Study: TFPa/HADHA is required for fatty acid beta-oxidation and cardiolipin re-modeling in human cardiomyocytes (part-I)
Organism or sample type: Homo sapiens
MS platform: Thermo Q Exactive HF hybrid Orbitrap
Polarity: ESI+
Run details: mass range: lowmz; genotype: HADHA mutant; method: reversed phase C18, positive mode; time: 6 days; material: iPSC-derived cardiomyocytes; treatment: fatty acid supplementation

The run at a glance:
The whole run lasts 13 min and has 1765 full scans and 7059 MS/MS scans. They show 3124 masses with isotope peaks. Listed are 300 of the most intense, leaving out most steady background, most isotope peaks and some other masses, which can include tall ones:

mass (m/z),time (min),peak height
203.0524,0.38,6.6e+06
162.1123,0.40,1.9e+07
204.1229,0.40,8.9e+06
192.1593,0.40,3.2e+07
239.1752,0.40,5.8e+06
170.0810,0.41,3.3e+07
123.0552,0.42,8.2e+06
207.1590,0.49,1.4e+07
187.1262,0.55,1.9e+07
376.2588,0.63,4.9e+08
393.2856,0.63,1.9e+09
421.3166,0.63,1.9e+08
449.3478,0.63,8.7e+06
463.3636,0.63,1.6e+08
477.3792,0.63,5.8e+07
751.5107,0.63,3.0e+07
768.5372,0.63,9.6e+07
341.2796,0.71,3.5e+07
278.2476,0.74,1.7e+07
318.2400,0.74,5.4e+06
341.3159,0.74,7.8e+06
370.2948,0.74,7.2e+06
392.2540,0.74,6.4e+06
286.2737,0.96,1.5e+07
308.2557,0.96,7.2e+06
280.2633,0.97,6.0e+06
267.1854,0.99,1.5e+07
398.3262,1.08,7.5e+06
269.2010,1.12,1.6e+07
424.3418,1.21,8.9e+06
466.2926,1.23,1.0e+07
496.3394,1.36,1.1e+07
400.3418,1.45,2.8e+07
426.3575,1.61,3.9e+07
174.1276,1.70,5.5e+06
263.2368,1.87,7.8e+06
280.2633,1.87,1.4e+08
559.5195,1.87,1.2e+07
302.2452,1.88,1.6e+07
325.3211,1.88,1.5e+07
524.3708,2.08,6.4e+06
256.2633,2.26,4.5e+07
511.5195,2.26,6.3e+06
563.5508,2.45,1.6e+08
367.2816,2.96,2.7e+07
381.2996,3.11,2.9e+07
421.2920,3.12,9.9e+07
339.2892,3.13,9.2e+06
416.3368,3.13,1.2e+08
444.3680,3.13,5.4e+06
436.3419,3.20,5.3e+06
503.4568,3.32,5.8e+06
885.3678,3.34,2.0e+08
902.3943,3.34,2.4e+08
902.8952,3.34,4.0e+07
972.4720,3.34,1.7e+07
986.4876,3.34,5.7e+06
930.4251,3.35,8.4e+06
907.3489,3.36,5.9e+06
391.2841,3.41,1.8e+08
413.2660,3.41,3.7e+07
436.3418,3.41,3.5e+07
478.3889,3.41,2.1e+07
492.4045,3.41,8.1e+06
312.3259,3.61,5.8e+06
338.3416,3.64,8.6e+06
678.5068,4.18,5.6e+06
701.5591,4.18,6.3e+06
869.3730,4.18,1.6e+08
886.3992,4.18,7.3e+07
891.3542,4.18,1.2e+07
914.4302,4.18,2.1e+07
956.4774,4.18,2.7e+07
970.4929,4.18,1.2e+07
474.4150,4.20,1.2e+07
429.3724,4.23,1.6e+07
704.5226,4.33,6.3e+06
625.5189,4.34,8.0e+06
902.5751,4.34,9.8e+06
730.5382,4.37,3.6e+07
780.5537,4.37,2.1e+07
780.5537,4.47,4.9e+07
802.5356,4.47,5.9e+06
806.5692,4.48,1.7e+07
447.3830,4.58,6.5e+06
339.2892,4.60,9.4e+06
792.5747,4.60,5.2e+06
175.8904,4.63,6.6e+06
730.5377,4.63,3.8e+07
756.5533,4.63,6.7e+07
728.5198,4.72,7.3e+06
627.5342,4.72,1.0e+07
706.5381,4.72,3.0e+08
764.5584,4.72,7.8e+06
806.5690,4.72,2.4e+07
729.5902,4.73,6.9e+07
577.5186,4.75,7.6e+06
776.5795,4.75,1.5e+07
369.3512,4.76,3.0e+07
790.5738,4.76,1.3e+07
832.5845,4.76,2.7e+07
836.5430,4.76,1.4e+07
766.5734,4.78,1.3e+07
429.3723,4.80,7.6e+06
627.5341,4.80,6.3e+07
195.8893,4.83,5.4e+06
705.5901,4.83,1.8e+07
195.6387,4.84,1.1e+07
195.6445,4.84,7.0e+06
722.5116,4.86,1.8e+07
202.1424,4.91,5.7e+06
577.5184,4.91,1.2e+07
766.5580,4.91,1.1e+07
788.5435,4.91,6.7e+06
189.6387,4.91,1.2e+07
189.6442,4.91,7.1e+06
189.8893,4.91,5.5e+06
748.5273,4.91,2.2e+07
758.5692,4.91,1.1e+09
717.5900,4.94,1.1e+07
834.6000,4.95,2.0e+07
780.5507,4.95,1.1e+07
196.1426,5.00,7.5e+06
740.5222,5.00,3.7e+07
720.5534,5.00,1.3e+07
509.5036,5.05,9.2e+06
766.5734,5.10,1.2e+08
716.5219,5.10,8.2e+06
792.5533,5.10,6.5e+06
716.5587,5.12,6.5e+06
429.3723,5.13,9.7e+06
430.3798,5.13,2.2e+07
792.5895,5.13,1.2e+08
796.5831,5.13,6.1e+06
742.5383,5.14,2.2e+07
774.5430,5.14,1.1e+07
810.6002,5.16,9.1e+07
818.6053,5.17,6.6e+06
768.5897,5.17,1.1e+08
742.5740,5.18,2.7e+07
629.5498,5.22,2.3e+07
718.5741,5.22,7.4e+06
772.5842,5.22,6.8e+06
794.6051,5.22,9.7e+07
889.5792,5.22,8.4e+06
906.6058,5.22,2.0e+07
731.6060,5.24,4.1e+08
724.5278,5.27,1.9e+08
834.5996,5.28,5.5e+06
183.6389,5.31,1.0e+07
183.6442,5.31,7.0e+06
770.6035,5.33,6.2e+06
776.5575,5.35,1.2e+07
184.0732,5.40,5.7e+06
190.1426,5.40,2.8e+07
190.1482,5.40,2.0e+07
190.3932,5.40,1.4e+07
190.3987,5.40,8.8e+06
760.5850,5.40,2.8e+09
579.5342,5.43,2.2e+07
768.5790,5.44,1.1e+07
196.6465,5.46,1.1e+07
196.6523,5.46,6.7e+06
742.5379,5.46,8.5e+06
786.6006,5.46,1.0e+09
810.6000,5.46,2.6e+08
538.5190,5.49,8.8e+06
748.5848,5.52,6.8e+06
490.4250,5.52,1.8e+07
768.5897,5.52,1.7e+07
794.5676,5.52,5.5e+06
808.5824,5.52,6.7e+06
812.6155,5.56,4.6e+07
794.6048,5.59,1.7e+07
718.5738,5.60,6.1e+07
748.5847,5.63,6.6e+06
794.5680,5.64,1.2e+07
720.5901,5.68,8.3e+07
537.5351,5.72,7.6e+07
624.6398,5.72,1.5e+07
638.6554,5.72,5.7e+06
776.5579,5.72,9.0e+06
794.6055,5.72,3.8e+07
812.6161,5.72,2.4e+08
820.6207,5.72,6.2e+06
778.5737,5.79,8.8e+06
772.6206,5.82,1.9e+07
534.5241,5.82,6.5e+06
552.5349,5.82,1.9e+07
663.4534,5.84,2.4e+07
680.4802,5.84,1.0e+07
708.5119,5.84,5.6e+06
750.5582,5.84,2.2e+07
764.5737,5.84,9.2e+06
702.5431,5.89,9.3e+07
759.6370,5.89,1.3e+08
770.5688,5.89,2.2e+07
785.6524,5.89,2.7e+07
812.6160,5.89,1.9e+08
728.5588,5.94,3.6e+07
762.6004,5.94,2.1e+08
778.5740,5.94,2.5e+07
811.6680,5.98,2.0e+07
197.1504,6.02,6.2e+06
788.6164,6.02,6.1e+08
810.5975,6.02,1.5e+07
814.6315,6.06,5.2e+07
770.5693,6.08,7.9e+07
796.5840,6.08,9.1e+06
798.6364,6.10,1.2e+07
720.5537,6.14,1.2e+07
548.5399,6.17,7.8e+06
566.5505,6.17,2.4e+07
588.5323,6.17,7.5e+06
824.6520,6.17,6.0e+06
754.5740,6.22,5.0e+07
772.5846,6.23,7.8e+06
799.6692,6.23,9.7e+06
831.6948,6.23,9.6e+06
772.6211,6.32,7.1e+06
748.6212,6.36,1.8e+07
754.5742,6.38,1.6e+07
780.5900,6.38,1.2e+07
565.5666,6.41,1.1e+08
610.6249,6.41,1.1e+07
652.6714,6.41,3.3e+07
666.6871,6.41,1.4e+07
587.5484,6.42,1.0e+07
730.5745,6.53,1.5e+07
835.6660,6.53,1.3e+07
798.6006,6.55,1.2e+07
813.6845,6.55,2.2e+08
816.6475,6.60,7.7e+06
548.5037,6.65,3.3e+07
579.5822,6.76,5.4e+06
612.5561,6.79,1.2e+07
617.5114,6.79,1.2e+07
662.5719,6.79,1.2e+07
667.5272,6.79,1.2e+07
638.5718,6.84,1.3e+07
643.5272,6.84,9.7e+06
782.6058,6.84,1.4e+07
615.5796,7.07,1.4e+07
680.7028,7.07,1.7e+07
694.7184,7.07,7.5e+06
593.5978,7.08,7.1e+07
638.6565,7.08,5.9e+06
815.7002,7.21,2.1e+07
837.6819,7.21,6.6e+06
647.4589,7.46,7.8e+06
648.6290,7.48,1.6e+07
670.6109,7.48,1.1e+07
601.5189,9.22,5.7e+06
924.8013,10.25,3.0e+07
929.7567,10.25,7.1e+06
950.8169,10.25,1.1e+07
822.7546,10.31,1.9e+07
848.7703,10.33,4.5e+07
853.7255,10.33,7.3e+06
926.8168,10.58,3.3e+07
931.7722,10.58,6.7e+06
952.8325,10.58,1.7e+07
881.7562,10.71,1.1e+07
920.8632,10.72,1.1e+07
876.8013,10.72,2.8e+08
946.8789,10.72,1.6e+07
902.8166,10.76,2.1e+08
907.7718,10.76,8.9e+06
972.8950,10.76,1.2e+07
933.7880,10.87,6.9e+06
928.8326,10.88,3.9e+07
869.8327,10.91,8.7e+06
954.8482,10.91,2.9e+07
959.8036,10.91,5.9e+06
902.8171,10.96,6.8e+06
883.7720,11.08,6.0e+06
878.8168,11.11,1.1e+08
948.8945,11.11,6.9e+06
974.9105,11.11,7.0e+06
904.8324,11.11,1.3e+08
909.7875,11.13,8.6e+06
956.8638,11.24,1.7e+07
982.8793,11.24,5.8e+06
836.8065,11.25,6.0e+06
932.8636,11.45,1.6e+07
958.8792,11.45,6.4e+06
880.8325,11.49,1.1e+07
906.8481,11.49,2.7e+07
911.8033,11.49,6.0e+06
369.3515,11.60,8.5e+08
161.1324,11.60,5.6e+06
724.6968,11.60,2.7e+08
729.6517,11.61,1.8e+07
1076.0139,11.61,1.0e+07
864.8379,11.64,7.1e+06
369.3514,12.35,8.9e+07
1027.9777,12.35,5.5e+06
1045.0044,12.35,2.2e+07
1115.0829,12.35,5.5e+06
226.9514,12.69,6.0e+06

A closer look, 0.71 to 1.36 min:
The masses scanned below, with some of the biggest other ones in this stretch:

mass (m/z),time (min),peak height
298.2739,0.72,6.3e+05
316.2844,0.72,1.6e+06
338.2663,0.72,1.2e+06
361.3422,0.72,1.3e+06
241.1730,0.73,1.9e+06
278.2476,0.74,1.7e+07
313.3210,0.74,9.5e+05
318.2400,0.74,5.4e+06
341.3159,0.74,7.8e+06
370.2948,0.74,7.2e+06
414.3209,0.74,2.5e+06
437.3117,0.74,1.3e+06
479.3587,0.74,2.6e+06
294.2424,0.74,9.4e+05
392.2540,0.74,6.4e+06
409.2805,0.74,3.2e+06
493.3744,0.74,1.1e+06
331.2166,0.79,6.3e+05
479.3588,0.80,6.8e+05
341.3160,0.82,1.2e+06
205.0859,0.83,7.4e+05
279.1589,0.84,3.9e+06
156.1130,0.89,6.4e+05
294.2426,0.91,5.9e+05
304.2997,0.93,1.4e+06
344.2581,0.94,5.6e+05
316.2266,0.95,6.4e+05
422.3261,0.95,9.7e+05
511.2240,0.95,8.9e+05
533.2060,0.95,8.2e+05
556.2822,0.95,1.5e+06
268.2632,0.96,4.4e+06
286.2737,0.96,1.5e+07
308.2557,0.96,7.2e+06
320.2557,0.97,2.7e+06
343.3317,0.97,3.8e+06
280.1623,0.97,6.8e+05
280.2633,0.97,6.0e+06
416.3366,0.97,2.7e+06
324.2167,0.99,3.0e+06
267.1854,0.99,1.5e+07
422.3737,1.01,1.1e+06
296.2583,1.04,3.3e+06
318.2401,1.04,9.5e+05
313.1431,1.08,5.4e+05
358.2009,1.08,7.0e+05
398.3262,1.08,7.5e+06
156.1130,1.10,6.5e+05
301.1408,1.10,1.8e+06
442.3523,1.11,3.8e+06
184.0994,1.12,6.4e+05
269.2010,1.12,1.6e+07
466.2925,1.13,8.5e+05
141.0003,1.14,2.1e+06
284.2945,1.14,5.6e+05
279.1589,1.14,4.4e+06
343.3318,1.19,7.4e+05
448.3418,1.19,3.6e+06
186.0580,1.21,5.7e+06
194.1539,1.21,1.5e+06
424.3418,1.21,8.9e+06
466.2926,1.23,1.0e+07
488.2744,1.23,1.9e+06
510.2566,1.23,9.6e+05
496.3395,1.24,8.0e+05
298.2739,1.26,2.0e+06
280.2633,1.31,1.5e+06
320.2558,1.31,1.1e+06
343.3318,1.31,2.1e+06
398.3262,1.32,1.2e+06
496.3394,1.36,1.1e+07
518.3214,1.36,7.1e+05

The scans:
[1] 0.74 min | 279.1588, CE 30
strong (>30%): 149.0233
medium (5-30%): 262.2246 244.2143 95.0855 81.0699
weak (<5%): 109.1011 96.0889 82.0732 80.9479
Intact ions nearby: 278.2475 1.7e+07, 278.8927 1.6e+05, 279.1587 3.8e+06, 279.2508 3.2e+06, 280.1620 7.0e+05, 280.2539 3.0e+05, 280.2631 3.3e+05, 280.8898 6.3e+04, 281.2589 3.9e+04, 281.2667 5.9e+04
Fragment formulas: 149.0233 C8H5O3+, 95.0855 C7H11+, 81.0699 C6H9+. [M+H]+ of C16H22O4; a weak lead is Dibutyl phthalate, CCCCOC(=O)c1ccccc1C(=O)OCCCC or something close to it. Likely class: Benzene and substituted derivatives.
Possible structures for C16H22O4 [M+H]+ (probability):
  Dibutyl phthalate, CCCCOC(=O)c1ccccc1C(=O)OCCCC (24%)
  Octyl hydrogen phthalate, CCCCCCCCOC(=O)c1ccccc1C(=O)O (3%)
  something else (73%)

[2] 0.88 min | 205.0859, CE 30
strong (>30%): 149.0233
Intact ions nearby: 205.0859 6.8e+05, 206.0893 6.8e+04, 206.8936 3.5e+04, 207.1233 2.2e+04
Composition C12H13O3+; not identified further.

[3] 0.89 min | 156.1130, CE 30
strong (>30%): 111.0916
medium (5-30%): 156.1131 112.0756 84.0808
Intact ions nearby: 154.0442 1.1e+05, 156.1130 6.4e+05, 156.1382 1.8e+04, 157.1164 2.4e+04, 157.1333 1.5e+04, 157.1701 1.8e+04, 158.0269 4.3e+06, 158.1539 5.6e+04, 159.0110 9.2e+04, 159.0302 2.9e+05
Assigned product ions: 112.0756 C6H10NO+, 111.0916 C6H11N2+, 84.0808 C5H10N+. C7H14N3O+; most likely C7H13N3O as [M+H]+. No structure assigned.

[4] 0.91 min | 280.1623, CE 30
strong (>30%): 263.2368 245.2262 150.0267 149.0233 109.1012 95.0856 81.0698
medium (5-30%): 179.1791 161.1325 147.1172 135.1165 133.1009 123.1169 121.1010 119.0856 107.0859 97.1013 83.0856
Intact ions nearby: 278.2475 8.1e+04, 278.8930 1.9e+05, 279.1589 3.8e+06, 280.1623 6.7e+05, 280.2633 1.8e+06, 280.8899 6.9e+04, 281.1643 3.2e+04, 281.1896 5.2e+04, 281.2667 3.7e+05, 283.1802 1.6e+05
C16H23O4+; most likely C16H22O4 as [M+H]+. No structure assigned. Likely class: Benzene and substituted derivatives. What was isolated is the M+1 isotope of that ion. The spectrum may be mixed.

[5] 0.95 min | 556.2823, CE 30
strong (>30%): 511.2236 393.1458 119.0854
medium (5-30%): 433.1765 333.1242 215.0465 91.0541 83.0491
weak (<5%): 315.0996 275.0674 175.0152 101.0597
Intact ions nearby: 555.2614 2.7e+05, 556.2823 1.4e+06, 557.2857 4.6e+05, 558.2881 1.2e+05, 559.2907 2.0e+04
Tentative formulas, best first: C31H43NO6P+, score 0.79. If right, neutral C31H42NO6P, [M+H]+. If C31H43NO6P+: fragment formulas: 511.2236 C29H36O6P+, 119.0854 C9H11+. Mass differences fit C2H7N to 511.2236.

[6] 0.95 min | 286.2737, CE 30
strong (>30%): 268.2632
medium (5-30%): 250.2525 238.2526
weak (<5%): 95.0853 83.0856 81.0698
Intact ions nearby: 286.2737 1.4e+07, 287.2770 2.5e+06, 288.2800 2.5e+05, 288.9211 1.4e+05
Fragment formulas: 268.2632 C17H34NO+, 250.2525 C17H32N+, 238.2526 C16H32N+. C17H36NO2+; most likely C17H35NO2 as [M+H]+. No structure assigned. Likely class: Organooxygen compounds.

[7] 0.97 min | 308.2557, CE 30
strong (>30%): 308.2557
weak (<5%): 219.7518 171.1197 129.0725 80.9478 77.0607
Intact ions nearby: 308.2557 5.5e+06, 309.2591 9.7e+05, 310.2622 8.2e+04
Appears at about the same time as scan 6, and the two masses fit one molecule, C17H35NO2, as [M+H]+ there and [M+Na]+ here. So this ion is probably C17H35NNaO2+.

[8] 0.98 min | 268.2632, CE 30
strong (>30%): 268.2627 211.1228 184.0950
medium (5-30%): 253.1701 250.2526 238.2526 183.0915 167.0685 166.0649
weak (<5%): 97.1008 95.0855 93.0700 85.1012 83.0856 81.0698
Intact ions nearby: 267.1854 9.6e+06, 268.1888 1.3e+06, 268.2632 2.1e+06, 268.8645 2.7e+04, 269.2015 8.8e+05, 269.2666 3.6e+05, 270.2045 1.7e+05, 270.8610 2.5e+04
Comes out with scan 6, which has this ion among its fragments, so it may be a piece broken off in the ion source. From this scan alone: Assigned ions: 250.2526 C17H32N+, 238.2526 C16H32N+, 95.0855 C7H11+, 83.0856 C6H11+, 81.0698 C6H9+. Composition C17H34NO+; not identified further.

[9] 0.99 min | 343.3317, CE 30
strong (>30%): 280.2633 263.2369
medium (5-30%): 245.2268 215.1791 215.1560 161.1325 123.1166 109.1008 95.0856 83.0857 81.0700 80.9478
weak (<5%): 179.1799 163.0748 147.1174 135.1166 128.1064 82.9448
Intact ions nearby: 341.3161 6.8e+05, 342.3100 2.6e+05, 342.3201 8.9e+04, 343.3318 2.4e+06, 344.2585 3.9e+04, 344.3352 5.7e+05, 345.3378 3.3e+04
Best ion formula, uncertain: C20H43N2O2+. A better scan would help confirm this.

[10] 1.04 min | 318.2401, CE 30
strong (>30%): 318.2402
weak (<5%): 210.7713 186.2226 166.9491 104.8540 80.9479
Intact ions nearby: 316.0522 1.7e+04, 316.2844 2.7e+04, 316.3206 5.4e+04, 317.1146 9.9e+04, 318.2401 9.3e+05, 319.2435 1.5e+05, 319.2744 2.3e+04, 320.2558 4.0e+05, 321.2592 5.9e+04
Composition C18H33NNaO2+; not identified further. This ion alone may not settle the call.

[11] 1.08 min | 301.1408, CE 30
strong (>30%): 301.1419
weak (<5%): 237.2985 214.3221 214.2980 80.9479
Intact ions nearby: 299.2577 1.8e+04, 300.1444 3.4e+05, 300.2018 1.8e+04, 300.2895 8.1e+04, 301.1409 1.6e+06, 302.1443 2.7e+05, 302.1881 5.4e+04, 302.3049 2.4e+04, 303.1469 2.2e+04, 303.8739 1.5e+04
Composition C16H22NaO4+; not identified further. This ion alone may not settle the call.

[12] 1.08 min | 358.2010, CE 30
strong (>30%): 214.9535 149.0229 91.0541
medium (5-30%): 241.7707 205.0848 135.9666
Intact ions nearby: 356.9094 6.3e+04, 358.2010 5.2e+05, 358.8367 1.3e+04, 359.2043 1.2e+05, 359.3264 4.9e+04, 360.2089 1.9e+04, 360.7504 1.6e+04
Composition C21H28NO4+; not identified further. A better scan would help confirm this.

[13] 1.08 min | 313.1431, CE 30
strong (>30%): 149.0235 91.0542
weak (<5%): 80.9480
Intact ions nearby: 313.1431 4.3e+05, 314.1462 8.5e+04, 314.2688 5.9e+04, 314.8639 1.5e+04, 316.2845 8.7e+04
Peaks explained: 149.0235 C8H5O3+, 91.0542 C7H7+. [M+H]+ of C19H20O4; a weak lead is Benzyl butyl phthalate, CCCCOC(=O)c1ccccc1C(=O)OCc1ccccc1 or something close to it. Likely class: Benzene and substituted derivatives.

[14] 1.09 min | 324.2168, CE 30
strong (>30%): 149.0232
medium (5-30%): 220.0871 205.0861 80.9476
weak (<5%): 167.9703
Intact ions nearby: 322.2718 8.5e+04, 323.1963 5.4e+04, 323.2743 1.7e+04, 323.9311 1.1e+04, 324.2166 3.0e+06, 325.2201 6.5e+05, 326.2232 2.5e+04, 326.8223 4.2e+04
C18H30NO4+; most likely C18H26O4 as [M+NH4]+. No structure assigned. Likely class: Benzene and substituted derivatives.
Possible structures for C18H26O4 [M+NH4]+ (probability):
  1-O-butyl 2-O-hexyl benzene-1,2-dicarboxylate, CCCCCCOC(=O)c1ccccc1C(=O)OCCCC (12%)
  something else (88%)

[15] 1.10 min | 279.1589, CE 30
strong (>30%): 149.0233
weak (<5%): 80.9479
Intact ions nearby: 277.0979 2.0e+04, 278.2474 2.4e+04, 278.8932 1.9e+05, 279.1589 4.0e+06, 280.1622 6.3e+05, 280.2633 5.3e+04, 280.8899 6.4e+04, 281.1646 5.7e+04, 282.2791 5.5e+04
C16H23O4+; most likely C16H22O4 as [M+H]+. No structure assigned. Likely class: Benzene and substituted derivatives.
Possible structures for C16H22O4 [M+H]+ (probability):
  Dibutyl phthalate, CCCCOC(=O)c1ccccc1C(=O)OCCCC (38%)
  something else (62%)

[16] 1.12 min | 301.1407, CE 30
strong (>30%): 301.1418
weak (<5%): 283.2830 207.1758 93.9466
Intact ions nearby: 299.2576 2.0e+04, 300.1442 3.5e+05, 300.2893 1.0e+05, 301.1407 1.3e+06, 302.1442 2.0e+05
Composition C16H22NaO4+; not identified further. This ion alone may not settle the call.

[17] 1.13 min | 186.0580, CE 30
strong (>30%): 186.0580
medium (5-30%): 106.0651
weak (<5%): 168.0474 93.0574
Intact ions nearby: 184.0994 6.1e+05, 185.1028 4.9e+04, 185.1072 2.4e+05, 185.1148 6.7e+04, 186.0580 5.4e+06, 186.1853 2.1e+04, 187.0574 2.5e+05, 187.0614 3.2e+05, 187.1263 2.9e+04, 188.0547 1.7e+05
Best ion formula, uncertain: C8H12NO2S+. This spectrum alone may not be enough to confirm it.

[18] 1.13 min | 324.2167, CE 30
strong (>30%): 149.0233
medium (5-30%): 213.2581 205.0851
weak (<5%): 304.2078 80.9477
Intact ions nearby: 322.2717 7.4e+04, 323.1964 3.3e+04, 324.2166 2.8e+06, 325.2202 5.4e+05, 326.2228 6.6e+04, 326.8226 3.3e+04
C18H30NO4+; most likely C18H26O4 as [M+NH4]+. No structure assigned.
Possible structures for C18H26O4 [M+NH4]+ (probability):
  1-O-butyl 2-O-hexyl benzene-1,2-dicarboxylate, CCCCCCOC(=O)c1ccccc1C(=O)OCCCC (12%)
  something else (88%)

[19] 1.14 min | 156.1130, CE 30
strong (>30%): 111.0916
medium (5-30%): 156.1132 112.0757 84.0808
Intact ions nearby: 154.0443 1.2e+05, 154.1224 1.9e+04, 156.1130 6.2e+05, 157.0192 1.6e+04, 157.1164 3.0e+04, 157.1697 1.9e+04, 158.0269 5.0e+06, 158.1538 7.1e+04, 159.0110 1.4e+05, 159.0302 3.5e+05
Peaks explained: 112.0757 C6H10NO+, 111.0916 C6H11N2+, 84.0808 C5H10N+. C7H14N3O+; most likely C7H13N3O as [M+H]+. No structure assigned. Likely class: Carboxylic acids and derivatives.

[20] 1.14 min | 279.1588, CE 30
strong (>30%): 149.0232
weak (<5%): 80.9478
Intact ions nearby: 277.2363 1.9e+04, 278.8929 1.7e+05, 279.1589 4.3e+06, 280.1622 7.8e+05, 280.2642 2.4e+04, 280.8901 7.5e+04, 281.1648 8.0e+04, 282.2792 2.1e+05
C16H23O4+; most likely C16H22O4 as [M+H]+. No structure assigned. Likely class: Benzene and substituted derivatives.
Possible structures for C16H22O4 [M+H]+ (probability):
  Dibutyl phthalate, CCCCOC(=O)c1ccccc1C(=O)OCCCC (41%)
  Diisobutyl phthalate, CC(C)COC(=O)c1ccccc1C(=O)OCC(C)C (4%)
  Octyl hydrogen phthalate, CCCCCCCCOC(=O)c1ccccc1C(=O)O (4%)
  something else (51%)

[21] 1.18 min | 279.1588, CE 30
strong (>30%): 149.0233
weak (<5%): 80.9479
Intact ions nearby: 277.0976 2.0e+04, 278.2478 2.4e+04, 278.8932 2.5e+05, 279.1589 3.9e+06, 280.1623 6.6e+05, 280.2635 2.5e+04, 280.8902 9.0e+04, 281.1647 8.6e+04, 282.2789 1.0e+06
C16H23O4+; most likely C16H22O4 as [M+H]+. No structure assigned. Likely class: Benzene and substituted derivatives.
Possible structures for C16H22O4 [M+H]+ (probability):
  Dibutyl phthalate, CCCCOC(=O)c1ccccc1C(=O)OCCCC (38%)
  something else (62%)

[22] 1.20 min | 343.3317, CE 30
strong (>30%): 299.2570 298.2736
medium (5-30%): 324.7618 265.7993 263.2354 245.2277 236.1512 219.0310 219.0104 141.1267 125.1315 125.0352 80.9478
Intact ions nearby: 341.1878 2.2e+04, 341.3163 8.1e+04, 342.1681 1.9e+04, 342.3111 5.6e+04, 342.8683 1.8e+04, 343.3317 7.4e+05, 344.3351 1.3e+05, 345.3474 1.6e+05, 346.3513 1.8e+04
Best ion formula, uncertain: C20H43N2O2+. A better scan would help confirm this.

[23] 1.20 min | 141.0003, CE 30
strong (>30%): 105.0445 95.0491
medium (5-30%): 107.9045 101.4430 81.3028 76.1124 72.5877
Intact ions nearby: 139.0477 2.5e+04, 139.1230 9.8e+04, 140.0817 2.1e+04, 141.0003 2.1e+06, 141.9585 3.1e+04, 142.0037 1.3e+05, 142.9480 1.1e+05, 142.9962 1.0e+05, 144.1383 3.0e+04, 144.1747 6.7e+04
Composition C6H5O2S+; not identified further. A better scan would help confirm this. Some main peaks are unassigned, so the spectrum may be mixed.

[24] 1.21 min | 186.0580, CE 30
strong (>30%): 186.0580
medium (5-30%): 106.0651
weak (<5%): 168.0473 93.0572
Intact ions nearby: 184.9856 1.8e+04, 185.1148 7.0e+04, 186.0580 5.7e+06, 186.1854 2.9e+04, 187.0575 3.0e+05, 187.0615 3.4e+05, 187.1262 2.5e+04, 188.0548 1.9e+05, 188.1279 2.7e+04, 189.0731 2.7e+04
Best ion formula, uncertain: C8H12NO2S+. This spectrum alone may not be enough to confirm it.

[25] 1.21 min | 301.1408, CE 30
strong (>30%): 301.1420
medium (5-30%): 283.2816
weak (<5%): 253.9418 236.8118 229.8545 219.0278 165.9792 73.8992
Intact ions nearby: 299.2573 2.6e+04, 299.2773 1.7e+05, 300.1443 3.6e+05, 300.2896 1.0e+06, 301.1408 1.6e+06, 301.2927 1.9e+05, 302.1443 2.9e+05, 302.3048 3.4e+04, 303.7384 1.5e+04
Composition C16H22NaO4+; not identified further. This ion alone may not settle the call.

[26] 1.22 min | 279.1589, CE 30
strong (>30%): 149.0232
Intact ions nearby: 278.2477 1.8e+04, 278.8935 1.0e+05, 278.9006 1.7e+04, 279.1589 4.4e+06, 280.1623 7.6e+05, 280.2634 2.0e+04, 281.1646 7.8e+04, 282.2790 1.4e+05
C16H23O4+; most likely C16H22O4 as [M+H]+. No structure assigned.
Possible structures for C16H22O4 [M+H]+ (probability):
  Dibutyl phthalate, CCCCOC(=O)c1ccccc1C(=O)OCCCC (38%)
  something else (62%)

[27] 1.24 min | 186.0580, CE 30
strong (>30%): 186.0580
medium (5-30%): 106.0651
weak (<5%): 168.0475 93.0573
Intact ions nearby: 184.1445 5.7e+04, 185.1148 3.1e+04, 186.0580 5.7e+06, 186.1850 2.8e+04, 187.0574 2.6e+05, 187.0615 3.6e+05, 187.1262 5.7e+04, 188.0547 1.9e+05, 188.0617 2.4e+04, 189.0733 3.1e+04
Best ion formula, uncertain: C8H12NO2S+. This spectrum alone may not be enough to confirm it.

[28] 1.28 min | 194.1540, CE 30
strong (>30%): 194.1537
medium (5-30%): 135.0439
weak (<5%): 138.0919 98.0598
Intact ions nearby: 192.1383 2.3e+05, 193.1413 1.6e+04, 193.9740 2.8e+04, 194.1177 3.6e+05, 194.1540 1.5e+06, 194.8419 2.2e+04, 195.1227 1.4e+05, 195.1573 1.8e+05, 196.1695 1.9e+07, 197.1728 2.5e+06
Best ion formula, uncertain: C12H20NO+.

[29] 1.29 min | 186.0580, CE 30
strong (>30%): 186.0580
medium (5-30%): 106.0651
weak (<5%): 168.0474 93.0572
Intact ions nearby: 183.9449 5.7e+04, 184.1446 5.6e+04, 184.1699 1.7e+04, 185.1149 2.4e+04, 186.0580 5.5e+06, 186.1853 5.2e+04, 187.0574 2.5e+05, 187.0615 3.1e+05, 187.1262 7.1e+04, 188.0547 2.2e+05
Best ion formula, uncertain: C8H12NO2S+. This spectrum alone may not be enough to confirm it.

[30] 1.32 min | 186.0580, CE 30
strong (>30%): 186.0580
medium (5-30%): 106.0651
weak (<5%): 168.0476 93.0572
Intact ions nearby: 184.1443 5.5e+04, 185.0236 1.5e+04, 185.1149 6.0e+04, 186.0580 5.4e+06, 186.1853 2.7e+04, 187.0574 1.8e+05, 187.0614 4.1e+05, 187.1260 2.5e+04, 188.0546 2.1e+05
Best ion formula, uncertain: C8H12NO2S+. This spectrum alone may not be enough to confirm it.

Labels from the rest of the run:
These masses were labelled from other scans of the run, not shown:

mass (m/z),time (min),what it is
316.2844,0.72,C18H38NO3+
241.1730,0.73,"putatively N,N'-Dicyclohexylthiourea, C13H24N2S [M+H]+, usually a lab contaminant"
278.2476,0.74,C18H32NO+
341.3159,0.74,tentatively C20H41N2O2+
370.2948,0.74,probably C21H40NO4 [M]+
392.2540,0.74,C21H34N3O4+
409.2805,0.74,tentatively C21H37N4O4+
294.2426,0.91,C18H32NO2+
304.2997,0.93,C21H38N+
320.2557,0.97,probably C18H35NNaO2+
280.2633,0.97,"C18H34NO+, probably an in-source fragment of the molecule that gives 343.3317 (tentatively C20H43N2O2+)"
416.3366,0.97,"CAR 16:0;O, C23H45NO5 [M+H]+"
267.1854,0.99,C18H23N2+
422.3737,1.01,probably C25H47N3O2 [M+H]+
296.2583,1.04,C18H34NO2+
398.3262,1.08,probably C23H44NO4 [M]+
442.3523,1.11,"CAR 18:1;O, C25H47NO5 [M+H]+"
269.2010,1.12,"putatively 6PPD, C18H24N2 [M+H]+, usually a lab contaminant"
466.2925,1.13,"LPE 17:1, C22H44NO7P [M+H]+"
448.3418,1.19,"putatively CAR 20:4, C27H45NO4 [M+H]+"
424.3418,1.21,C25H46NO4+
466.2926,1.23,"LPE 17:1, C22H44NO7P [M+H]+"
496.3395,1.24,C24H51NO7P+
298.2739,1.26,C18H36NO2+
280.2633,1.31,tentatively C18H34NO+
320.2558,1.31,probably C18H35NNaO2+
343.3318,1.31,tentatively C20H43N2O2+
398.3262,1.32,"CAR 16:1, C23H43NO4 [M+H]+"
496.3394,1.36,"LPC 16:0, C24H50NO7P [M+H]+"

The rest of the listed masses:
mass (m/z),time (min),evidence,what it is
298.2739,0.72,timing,probably [M+H-H2O]+ of the molecule that gives 316.2844 (C18H37NO3)
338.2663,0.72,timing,probably [M+Na]+ of the molecule that gives 316.2844 (C18H37NO3)
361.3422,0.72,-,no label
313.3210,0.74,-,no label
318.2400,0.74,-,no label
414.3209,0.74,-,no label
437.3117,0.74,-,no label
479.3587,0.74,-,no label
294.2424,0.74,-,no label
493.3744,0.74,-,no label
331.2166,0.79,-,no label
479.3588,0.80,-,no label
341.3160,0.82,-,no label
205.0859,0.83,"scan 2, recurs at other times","C12H13O3+ (perhaps background, or a peak's tail)"
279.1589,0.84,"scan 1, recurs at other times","tentatively Dibutyl phthalate or an isomer, C16H22O4 [M+H]+, usually a lab contaminant (perhaps background, or a peak's tail)"
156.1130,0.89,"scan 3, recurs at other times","probably C7H13N3O [M+H]+ (perhaps background, or a peak's tail)"
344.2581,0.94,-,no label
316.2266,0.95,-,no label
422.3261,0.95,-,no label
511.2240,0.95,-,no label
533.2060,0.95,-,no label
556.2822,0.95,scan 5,no label
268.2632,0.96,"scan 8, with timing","C17H34NO+, probably an in-source fragment of the molecule that gives 286.2737 (C17H35NO2)"
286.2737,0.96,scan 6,probably C17H35NO2 [M+H]+
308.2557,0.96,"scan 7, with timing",probably [M+Na]+ of the molecule that gives 286.2737 (C17H35NO2)
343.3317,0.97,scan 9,tentatively C20H43N2O2+
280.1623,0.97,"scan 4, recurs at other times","perhaps an isotope peak of C16H23O4+ (perhaps background, or a peak's tail)"
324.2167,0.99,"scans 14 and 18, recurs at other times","probably C18H26O4 [M+NH4]+ (perhaps background, or a peak's tail)"
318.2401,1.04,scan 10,probably C18H33NNaO2+
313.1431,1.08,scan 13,"tentatively Benzyl butyl phthalate or an isomer, C19H20O4 [M+H]+, usually a lab contaminant"
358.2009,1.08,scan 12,probably C21H28NO4+
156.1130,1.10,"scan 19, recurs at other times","probably C7H13N3O [M+H]+ (perhaps background, or a peak's tail)"
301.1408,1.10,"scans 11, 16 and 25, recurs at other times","probably C16H22NaO4+ (perhaps background, or a peak's tail)"
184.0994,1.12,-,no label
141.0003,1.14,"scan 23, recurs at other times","probably C6H5O2S+ (the spectrum may be mixed) (perhaps background, or a peak's tail)"
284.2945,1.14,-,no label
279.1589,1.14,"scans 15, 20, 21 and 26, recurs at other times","probably C16H22O4 [M+H]+ (perhaps background, or a peak's tail)"
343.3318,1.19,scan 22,tentatively C20H43N2O2+
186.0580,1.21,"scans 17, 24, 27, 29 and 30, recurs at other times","tentatively C8H12NO2S+ (perhaps background, or a peak's tail)"
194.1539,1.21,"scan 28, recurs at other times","tentatively C12H20NO+ (perhaps background, or a peak's tail)"
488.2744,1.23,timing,probably [M+Na]+ of the molecule that gives 466.2926 (LPE 17:1)
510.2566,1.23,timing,probably [M+2Na-H]+ of the molecule that gives 466.2926 (LPE 17:1)
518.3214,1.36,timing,probably [M+Na]+ of the molecule that gives 496.3394 (LPC 16:0)

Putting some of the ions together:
- At 0.72 min, 3 masses probably come from one molecule, C18H37NO3: 316.2844 [M+H]+, 338.2663 [M+Na]+ and 298.2739 [M+H-H2O]+.
- At 0.96 min, 3 masses probably come from one molecule, C17H35NO2: 286.2737 [M+H]+, 308.2557 [M+Na]+ and 268.2632 fragment.
- At 1.23 min, 3 masses probably come from one molecule, LPE 17:1 (C22H44NO7P): 466.2926 [M+H]+, 488.2744 [M+Na]+ and 510.2566 [M+2Na-H]+.
- At 1.36 min, 2 masses probably come from one molecule, LPC 16:0 (C24H50NO7P): 496.3394 [M+H]+ and 518.3214 [M+Na]+.